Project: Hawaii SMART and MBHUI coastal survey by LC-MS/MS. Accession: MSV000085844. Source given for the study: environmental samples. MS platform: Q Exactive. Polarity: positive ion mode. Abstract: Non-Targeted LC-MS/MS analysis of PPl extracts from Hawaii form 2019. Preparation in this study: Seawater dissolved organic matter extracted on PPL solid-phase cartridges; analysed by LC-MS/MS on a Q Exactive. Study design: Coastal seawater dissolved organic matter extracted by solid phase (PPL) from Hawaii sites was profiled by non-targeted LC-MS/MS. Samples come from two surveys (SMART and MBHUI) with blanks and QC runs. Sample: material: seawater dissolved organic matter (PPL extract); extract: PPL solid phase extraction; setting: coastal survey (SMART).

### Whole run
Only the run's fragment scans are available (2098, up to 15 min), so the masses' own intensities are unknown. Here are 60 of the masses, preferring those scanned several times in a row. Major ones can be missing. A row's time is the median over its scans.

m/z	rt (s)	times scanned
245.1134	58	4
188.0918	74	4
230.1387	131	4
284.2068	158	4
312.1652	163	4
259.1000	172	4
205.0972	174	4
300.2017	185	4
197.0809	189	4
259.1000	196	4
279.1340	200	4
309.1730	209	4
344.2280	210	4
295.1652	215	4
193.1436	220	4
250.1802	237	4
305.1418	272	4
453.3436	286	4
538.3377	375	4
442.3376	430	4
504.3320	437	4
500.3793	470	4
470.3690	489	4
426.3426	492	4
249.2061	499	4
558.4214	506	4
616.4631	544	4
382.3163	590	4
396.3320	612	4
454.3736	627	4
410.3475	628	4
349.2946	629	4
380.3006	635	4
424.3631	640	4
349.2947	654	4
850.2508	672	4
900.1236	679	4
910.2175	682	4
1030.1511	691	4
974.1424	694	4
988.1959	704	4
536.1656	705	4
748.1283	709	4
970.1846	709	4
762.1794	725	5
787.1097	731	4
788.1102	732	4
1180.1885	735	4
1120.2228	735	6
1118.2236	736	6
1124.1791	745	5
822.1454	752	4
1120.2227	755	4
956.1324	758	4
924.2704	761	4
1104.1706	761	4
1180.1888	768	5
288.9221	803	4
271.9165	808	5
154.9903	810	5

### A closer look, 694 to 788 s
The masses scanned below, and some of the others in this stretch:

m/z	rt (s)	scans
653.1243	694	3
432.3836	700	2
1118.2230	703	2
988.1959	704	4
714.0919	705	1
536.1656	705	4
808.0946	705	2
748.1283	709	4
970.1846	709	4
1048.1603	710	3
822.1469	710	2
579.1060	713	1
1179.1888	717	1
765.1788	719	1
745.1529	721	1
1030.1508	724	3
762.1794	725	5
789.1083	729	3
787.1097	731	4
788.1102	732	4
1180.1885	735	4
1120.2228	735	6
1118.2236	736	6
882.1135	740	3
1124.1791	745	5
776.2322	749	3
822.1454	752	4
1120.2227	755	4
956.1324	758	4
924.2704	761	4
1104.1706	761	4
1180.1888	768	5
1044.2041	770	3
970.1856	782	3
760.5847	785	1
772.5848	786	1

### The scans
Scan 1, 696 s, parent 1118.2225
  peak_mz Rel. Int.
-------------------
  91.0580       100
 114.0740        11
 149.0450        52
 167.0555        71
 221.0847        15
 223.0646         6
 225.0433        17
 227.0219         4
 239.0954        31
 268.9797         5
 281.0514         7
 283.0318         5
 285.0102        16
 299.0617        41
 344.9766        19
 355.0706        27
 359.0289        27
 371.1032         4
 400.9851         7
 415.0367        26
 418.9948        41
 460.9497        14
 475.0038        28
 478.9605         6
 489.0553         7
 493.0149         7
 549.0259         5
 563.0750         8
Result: Likely siloxane background ion.

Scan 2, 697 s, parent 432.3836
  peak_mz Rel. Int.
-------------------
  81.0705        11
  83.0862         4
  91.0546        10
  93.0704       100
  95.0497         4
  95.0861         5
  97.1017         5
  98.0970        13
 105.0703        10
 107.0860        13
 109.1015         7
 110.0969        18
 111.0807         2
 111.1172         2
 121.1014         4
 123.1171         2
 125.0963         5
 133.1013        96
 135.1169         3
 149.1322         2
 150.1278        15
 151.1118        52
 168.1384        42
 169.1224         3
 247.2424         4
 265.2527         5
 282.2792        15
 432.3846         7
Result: Likely formula C28H49NO2 ([M+H]+, ion C28H50NO2+).
Peak assignments:
  81.0705: C6H9+
  83.0862: C6H11+
  91.0546: C7H7+
  93.0704: C7H9+
  95.0497: C6H7O+
  95.0861: C7H11+
  97.1017: C7H13+
  98.0970: C6H12N+
  105.0703: C8H9+
  107.0860: C8H11+
  109.1015: C8H13+
  110.0969: C7H12N+
  125.0963: C8H13O+
  133.1013: C10H13+
  150.1278: C10H16N+
  151.1118: C10H15O+
  168.1384: C10H18NO+
  247.2424: C18H31+ (loss of C10H19NO2)
  265.2527: C18H33O+ (loss of C10H17NO)
  282.2792: C18H36NO+ (loss of C10H14O)
  432.3846: C28H50NO2+ precursor

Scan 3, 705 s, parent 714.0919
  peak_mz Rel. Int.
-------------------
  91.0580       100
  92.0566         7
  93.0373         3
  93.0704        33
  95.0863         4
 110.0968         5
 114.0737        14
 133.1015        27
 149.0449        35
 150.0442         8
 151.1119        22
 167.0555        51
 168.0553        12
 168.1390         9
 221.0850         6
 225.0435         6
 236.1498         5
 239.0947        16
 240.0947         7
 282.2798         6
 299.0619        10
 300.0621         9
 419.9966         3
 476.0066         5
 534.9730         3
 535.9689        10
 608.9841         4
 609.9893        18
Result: Fragments with one fitting formula: 168.1390 C10H18NO+, 151.1119 C10H15O+, 149.0449 C5H9O5+, 133.1015 C10H13+, 93.0704 C7H9+.

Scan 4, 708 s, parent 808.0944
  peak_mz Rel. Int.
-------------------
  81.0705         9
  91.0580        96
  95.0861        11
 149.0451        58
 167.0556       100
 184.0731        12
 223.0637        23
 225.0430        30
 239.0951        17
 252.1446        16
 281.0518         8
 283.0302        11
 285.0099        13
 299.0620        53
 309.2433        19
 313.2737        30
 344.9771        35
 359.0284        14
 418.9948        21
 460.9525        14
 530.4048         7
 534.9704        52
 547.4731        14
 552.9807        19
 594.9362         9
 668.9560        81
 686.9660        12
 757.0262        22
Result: Likely siloxane background ion.

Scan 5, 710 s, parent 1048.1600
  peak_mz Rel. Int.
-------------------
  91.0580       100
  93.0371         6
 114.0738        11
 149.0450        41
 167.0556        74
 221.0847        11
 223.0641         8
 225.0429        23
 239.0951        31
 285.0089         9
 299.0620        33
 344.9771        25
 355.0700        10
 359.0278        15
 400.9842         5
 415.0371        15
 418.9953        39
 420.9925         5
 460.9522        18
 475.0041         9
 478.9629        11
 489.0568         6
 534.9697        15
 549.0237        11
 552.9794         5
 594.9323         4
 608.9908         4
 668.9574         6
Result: Likely siloxane background ion.

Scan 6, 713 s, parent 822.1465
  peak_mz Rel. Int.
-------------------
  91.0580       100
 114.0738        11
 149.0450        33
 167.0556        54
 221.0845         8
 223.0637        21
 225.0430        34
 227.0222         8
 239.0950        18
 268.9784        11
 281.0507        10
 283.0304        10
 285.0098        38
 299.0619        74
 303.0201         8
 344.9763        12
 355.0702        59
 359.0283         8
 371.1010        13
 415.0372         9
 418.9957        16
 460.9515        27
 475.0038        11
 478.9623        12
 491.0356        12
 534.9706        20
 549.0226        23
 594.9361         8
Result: Likely siloxane background ion.

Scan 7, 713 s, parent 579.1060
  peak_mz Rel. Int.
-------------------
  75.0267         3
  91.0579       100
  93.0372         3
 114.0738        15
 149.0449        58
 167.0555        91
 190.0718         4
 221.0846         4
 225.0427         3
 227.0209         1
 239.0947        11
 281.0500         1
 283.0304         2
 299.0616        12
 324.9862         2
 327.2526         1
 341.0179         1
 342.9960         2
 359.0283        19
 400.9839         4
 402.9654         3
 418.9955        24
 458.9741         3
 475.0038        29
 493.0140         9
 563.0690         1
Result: Likely siloxane background ion.

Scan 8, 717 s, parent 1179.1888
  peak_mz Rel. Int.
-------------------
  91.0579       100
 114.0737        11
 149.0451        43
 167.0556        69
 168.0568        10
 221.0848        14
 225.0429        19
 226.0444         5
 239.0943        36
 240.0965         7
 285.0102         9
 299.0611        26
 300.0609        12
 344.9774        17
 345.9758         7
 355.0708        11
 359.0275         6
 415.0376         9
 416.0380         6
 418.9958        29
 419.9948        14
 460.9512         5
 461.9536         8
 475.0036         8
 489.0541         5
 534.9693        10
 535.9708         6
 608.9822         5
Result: Likely siloxane background ion.

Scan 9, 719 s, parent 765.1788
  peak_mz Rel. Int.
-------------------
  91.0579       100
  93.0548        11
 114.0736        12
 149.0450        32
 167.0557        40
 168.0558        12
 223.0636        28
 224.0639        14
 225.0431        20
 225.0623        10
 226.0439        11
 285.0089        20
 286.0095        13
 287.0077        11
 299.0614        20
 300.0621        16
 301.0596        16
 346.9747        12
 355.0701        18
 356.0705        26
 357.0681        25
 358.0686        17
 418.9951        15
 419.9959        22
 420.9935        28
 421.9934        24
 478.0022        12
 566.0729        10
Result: Fragments with one fitting formula: 168.0558 C10H6N3+, 149.0450 C5H9O5+, 93.0548 C3H9O3+.

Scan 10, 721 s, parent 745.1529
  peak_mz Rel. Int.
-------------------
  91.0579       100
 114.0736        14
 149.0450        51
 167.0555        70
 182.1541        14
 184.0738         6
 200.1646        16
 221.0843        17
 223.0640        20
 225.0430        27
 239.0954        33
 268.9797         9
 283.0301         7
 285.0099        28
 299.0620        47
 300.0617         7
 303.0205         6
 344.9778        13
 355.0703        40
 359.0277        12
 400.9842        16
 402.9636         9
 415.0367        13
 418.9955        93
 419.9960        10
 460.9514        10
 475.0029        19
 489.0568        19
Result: Likely siloxane background ion.

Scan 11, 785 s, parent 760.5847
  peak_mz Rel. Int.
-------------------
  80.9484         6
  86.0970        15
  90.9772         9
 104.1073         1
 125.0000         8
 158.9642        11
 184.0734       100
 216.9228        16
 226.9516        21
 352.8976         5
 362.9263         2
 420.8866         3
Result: Fragments are those of a phosphatidylcholine. Mass fits PC 34:1, C42H82NO8P, as [M+H]+.
Peak assignments:
  86.0970: C5H12N+
  125.0000: C2H6O4P+
  184.0734: C5H15NO4P+

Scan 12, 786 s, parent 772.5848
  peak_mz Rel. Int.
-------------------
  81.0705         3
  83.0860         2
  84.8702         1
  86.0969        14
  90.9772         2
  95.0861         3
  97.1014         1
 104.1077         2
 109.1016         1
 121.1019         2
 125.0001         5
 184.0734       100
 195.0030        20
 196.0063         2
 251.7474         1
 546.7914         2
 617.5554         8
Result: Composition C43H83NO8P+; not identified further. Class: Glycerophospholipids.
Peak assignments:
  86.0969: C5H12N+
  125.0001: C2H6O4P+
  184.0734: C5H15NO4P+

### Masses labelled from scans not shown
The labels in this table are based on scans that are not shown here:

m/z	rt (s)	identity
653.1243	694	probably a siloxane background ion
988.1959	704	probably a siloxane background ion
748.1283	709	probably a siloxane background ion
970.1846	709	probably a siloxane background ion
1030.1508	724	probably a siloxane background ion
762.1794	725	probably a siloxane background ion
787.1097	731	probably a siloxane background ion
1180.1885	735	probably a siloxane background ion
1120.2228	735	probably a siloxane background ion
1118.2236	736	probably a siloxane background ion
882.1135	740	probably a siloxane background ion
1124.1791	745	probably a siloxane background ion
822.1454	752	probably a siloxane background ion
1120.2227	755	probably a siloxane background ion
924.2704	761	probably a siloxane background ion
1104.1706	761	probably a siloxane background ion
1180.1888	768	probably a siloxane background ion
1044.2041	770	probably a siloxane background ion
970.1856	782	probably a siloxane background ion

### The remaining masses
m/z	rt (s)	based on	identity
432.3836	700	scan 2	probably C28H49NO2 [M+H]+
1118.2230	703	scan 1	probably a siloxane background ion
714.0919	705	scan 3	unassigned
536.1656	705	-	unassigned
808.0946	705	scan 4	probably a siloxane background ion
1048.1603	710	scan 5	probably a siloxane background ion
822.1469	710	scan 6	probably a siloxane background ion
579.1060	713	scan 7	probably a siloxane background ion
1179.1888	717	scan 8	probably a siloxane background ion
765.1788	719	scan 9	unassigned
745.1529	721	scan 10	probably a siloxane background ion
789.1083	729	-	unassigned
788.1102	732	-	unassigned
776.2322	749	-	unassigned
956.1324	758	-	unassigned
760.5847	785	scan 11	PC 34:1, C42H82NO8P [M+H]+
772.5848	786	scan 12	C43H83NO8P+